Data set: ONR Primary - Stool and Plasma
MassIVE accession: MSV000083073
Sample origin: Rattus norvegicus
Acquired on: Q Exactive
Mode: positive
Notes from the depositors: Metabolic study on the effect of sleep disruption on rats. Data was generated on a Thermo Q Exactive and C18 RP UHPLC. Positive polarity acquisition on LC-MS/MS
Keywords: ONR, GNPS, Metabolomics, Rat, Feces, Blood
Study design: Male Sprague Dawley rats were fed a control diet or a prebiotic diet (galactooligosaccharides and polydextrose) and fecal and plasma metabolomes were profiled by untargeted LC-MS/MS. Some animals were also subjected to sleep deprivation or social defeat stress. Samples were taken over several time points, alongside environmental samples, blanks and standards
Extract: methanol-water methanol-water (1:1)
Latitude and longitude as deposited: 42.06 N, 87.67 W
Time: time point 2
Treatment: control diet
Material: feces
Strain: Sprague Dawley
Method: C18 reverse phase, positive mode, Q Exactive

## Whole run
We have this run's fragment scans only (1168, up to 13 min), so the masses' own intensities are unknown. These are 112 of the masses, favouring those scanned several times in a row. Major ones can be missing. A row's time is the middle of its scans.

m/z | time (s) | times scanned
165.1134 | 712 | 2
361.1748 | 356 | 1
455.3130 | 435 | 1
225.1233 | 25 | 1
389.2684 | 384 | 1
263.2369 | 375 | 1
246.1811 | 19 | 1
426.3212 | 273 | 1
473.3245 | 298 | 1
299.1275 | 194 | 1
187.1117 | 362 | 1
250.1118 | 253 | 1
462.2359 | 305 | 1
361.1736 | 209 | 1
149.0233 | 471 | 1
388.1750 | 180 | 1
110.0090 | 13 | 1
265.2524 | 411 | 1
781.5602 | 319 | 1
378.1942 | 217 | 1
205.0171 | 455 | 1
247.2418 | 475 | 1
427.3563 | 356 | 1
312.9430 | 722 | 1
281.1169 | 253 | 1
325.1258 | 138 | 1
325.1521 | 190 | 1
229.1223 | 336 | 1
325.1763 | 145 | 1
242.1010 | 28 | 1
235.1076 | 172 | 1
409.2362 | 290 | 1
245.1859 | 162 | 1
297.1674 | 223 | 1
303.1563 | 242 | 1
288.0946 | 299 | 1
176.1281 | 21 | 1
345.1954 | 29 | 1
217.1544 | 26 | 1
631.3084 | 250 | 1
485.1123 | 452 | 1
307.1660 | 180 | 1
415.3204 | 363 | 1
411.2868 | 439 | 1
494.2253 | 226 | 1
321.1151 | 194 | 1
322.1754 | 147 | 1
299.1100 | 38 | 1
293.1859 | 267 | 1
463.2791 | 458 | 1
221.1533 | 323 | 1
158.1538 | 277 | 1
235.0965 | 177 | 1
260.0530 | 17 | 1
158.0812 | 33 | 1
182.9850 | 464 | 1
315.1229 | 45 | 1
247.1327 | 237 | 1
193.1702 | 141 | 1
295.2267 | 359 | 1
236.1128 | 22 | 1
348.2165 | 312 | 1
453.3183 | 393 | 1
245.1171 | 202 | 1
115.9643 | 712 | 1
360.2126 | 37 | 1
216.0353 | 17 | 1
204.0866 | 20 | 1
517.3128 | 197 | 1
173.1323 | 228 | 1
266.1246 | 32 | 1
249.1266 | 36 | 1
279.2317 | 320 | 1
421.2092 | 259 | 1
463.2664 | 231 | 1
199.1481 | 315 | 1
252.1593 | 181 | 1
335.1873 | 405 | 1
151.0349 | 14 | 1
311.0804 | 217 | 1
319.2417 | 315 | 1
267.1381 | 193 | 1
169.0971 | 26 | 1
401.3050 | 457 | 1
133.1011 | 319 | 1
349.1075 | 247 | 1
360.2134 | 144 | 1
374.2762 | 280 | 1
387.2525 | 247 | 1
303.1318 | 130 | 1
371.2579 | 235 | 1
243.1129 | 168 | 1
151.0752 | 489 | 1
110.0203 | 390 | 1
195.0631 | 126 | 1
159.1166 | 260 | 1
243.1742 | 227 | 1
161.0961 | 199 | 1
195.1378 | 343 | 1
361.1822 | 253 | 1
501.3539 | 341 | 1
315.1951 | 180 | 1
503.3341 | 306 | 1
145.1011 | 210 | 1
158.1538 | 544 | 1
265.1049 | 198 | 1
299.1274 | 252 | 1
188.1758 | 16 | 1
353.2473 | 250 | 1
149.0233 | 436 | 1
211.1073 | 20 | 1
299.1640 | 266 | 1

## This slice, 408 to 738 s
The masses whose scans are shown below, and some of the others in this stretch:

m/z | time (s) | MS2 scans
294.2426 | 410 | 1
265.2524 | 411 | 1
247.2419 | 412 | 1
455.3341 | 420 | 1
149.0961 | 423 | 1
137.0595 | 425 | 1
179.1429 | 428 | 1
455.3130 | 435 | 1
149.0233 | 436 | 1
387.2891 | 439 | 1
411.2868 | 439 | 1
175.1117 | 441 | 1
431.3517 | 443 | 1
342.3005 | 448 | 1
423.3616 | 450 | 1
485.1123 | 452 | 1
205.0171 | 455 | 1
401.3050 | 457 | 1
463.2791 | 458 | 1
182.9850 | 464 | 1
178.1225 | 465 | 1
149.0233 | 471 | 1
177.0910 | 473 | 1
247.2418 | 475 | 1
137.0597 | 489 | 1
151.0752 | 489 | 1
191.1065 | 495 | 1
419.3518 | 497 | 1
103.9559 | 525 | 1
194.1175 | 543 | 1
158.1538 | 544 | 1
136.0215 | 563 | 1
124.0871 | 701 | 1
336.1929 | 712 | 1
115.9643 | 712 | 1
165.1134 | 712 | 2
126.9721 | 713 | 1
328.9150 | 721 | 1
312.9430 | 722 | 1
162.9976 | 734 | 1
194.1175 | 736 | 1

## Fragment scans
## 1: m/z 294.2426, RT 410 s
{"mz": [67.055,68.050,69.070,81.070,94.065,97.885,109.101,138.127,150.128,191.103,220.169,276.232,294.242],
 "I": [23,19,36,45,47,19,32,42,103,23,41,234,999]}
Ion C18H32NO2+, likely [M+H]+ of C18H31NO2; structure open.
Peaks:
- m/z 294.242 precursor
- m/z 276.232 C18H30NO+ loss of H2O
- m/z 150.128 C10H16N+ loss of C8H16O2
- m/z 138.127 C9H16N+ loss of C9H16O2
- m/z 109.101 C8H13+ loss of C10H19NO2
- m/z 94.065 C6H8N+
- m/z 81.070 C6H9+
- m/z 69.070 C5H9+
- m/z 68.050 C4H6N+
- m/z 67.055 C5H7+

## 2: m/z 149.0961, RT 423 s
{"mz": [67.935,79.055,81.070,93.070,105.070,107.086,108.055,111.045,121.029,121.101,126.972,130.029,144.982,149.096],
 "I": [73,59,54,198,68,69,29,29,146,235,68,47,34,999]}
Ion formula C10H13O+; adduct and structure open.
Peaks:
- m/z 149.096 precursor
- m/z 121.101 C9H13+ loss of CO
- m/z 107.086 C8H11+ loss of C2H2O
- m/z 105.070 C8H9+ loss of C2H4O
- m/z 93.070 C7H9+ loss of C3H4O
- m/z 81.070 C6H9+ loss of C4H4O
- m/z 79.055 C6H7+ loss of C4H6O

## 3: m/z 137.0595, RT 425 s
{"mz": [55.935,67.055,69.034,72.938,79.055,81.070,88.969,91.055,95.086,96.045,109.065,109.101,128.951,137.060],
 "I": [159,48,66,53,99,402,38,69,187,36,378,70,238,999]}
Ion formula C8H9O2+; adduct and structure open.
Possible structures for C8H8O2 [M+H]+ (probability):
- 2,5-Dimethyl-1,4-benzoquinone, CC1=CC(=O)C(C)=CC1=O (0.07)
- Phenylacetic acid, O=C(O)Cc1ccccc1 (0.05)
- not listed (0.88)
Peaks:
- m/z 137.060 precursor
- m/z 109.065 C7H9O+ loss of CO
- m/z 91.055 C7H7+ loss of CH2O2
- m/z 81.070 C6H9+ loss of C2O2
- m/z 79.055 C6H7+ loss of C2H2O2
- m/z 69.034 C4H5O+ loss of C4H4O
- m/z 67.055 C5H7+ loss of C3H2O2

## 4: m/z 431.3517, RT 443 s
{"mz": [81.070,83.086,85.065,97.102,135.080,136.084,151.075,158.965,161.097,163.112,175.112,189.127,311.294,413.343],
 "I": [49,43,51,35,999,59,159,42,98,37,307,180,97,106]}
Ion formula C28H47O3+; adduct and structure open.
Peaks:
- m/z 413.343 C28H45O2+ loss of H2O
- m/z 311.294 C20H39O2+ loss of C8H8O
- m/z 189.127 C13H17O+
- m/z 175.112 C12H15O+
- m/z 161.097 C11H13O+
- m/z 151.075 C9H11O2+
- m/z 135.080 C9H11O+
- m/z 85.065 C5H9O+
- m/z 83.086 C6H11+
- m/z 81.070 C6H9+

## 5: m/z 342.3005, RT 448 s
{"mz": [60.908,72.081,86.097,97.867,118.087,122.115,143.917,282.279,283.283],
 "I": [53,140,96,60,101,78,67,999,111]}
Ion C20H40NO3+, likely [M+H]+ of C20H39NO3; structure open.
Peaks:
- m/z 282.279 C18H36NO+ loss of C2H4O2
- m/z 118.087 C5H12NO2+
- m/z 86.097 C5H12N+
- m/z 72.081 C4H10N+

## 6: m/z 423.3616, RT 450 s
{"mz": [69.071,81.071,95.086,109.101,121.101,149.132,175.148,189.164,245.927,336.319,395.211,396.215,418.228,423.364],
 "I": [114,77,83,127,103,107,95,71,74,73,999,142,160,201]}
Ion formula probably C30H47O+. The call may need more than this one scan. Much of the strong signal is not assigned to this ion.

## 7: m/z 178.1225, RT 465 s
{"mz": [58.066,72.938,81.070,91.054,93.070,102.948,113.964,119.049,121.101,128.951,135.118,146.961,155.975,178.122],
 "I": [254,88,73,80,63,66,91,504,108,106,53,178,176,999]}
Ion formula C11H16NO+; adduct and structure open.
Possible structures for C11H16NO [M]+ (probability):
- (2-formylphenyl)methyl-trimethylazanium, C[N+](C)(C)Cc1ccccc1C=O (0.28)
- trimethyl(phenacyl)azanium, C[N+](C)(C)CC(=O)c1ccccc1 (0.17)
- (3-formylphenyl)methyl-trimethylazanium, C[N+](C)(C)Cc1cccc(C=O)c1 (0.11)
- (4-formylphenyl)methyl-trimethylazanium, C[N+](C)(C)Cc1ccc(C=O)cc1 (0.07)
- not listed (0.37)
Peaks:
- m/z 178.122 precursor
- m/z 135.118 C10H15+ loss of HNCO
- m/z 121.101 C9H13+ loss of C2H3NO
- m/z 119.049 C8H7O+ loss of C3H9N
- m/z 93.070 C7H9+ loss of C4H7NO
- m/z 91.054 C7H7+ loss of C4H9NO
- m/z 81.070 C6H9+ loss of C5H7NO
- m/z 58.066 C3H8N+ loss of C8H8O

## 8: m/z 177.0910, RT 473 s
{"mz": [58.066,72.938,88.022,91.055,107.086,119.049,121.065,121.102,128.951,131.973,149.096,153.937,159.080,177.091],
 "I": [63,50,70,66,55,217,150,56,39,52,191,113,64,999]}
Ion formula C11H13O2+; adduct and structure open.
Possible structures for C11H12O2 [M+H]+ (probability):
- Allyl phenylacetate, C=CCOC(=O)Cc1ccccc1 (0.21)
- 3-(4-methoxyphenyl)-2-methylprop-2-enal, COc1ccc(C=C(C)C=O)cc1 (0.08)
- not listed (0.71)
Peaks:
- m/z 177.091 precursor
- m/z 159.080 C11H11O+ loss of H2O
- m/z 149.096 C10H13O+ loss of CO
- m/z 121.102 C9H13+ loss of C2O2
- m/z 121.065 C8H9O+ loss of C3H4O
- m/z 119.049 C8H7O+ loss of C3H6O
- m/z 107.086 C8H11+ loss of C3H2O2
- m/z 91.055 C7H7+ loss of C4H6O2

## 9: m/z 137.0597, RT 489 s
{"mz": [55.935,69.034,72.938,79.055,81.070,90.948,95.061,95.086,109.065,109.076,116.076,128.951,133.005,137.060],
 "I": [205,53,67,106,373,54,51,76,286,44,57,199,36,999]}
Ion formula C8H9O2+; adduct and structure open.
Peaks:
- m/z 137.060 precursor
- m/z 109.065 C7H9O+ loss of CO
- m/z 81.070 C6H9+ loss of C2O2
- m/z 79.055 C6H7+ loss of C2H2O2
- m/z 69.034 C4H5O+ loss of C4H4O

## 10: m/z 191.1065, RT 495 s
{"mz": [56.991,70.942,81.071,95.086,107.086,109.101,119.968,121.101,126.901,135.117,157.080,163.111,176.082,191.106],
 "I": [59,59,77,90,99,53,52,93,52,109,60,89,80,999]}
Ion formula C12H15O2+; adduct and structure open.
Possible structures for C12H14O2 [M+H]+ (probability):
- C=c1oc(C)cc1=CC(C)=CCC=O (0.10)
- Benzyl trans-2-methyl-2-butenoate, CC=C(C)C(=O)OCc1ccccc1 (0.10)
- 3,5a,6,6a,9a,9b-hexahydro-1H-pentaleno[1,2-c]oxepin-9-one, O=C1C=CC2CC3C=CCOCC3C12 (0.06)
- not listed (0.74)
Peaks:
- m/z 191.106 precursor
- m/z 163.111 C11H15O+ loss of CO
- m/z 135.117 C10H15+ loss of C2O2
- m/z 121.101 C9H13+ loss of C3H2O2
- m/z 109.101 C8H13+ loss of C4H2O2
- m/z 107.086 C8H11+ loss of C4H4O2
- m/z 95.086 C7H11+ loss of C5H4O2
- m/z 81.071 C6H9+ loss of C6H6O2

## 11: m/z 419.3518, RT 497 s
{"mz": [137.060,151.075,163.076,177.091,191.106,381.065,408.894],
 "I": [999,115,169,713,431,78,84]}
Ion formula C27H47O3+; adduct and structure open.
Peaks:
- m/z 191.106 C12H15O2+
- m/z 177.091 C11H13O2+
- m/z 163.076 C10H11O2+
- m/z 151.075 C9H11O2+
- m/z 137.060 C8H9O2+

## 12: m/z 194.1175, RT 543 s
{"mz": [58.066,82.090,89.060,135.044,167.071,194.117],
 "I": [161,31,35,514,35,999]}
Ion C11H16NO2+, likely [M+H]+ of C11H15NO2; structure open.
Possible structures for C11H15NO2 [M+H]+ (probability):
- 1,3-Benzodioxolylbutanamine, CCC(N)Cc1ccc2c(c1)OCO2 (0.11)
- CNC(C)Cc1cccc(C(=O)O)c1 (in silico) (0.06)
- 3-[[ethyl(methyl)amino]methyl]benzoic acid, CCN(C)Cc1cccc(C(=O)O)c1 (0.04)
- not listed (0.79)
Peaks:
- m/z 194.117 precursor
- m/z 135.044 C8H7O2+ loss of C3H9N
- m/z 58.066 C3H8N+ loss of C8H8O2

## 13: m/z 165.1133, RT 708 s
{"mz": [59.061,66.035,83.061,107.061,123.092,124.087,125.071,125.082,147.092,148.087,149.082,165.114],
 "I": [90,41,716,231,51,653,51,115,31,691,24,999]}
Ion formula C8H13N4+; adduct and structure open.
Peaks:
- m/z 165.114 precursor
- m/z 148.087 C8H10N3+ loss of NH3
- m/z 125.082 C5H9N4+ loss of C3H4
- m/z 124.087 C6H10N3+ loss of C2H3N
- m/z 123.092 C7H11N2+ loss of CH2N2
- m/z 107.061 C6H7N2+ loss of C2H6N2
- m/z 83.061 C4H7N2+ loss of C4H6N2
- m/z 66.035 C4H4N+ loss of C4H9N3
- m/z 59.061 C2H7N2+ loss of C6H6N2

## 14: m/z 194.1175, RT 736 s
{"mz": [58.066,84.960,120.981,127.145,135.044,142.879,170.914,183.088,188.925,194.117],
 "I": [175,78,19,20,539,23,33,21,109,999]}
Ion formula C11H16NO2+; adduct and structure open.
Possible structures for C11H16NO2 [M]+ (probability):
- (4-carboxyphenyl)methyl-trimethylazanium, C[N+](C)(C)Cc1ccc(C(=O)O)cc1 (0.40)
- (3-carboxyphenyl)methyl-trimethylazanium, C[N+](C)(C)Cc1cccc(C(=O)O)c1 (0.05)
- not listed (0.55)
Peaks:
- m/z 194.117 precursor
- m/z 135.044 C8H7O2+ loss of C3H9N
- m/z 58.066 C3H8N+ loss of C8H8O2

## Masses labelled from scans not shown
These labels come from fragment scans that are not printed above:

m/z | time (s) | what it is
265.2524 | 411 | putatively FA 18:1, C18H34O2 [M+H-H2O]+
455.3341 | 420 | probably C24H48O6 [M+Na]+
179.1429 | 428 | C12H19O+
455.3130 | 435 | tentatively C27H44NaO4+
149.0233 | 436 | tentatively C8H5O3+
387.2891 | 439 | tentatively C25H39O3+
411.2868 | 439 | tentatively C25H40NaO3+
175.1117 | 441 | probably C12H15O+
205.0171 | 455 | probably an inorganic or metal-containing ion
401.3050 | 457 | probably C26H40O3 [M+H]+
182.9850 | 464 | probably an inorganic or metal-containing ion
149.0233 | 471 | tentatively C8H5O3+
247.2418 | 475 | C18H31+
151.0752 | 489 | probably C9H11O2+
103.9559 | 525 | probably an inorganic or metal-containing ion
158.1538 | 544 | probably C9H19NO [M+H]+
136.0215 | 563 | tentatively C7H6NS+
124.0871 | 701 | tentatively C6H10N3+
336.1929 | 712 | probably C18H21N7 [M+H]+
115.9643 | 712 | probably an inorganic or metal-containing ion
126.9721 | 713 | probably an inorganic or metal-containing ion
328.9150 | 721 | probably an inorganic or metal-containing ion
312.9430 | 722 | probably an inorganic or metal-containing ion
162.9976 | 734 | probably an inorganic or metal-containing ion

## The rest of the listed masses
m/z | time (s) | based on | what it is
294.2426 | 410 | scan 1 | probably C18H31NO2 [M+H]+
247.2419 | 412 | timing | probably [M+H-2H2O]+ of the molecule that gives 265.2524 (putatively FA 18:1)
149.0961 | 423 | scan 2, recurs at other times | C10H13O+ (perhaps background, or a peak's tail)
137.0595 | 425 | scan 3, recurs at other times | C8H9O2+ (perhaps background, or a peak's tail)
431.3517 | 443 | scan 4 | C28H47O3+
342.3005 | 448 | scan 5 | probably C20H39NO3 [M+H]+
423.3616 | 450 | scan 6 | tentatively C30H47O+ (the spectrum may be mixed)
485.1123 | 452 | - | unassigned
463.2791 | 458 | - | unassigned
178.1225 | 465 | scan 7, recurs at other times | C11H16NO+ (perhaps background, or a peak's tail)
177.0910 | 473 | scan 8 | C11H13O2+
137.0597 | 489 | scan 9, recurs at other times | C8H9O2+ (perhaps background, or a peak's tail)
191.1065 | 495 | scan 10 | C12H15O2+
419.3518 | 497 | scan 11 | C27H47O3+
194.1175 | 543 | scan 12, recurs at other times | probably C11H15NO2 [M+H]+ (perhaps background, or a peak's tail)
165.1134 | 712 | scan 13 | C8H13N4+
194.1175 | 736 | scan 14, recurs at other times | C11H16NO2+ (perhaps background, or a peak's tail)

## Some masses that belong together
- At 411 s, 2 masses probably come from one molecule, putatively FA 18:1 (C18H34O2): 265.2524 [M+H-H2O]+ and 247.2419 [M+H-2H2O]+.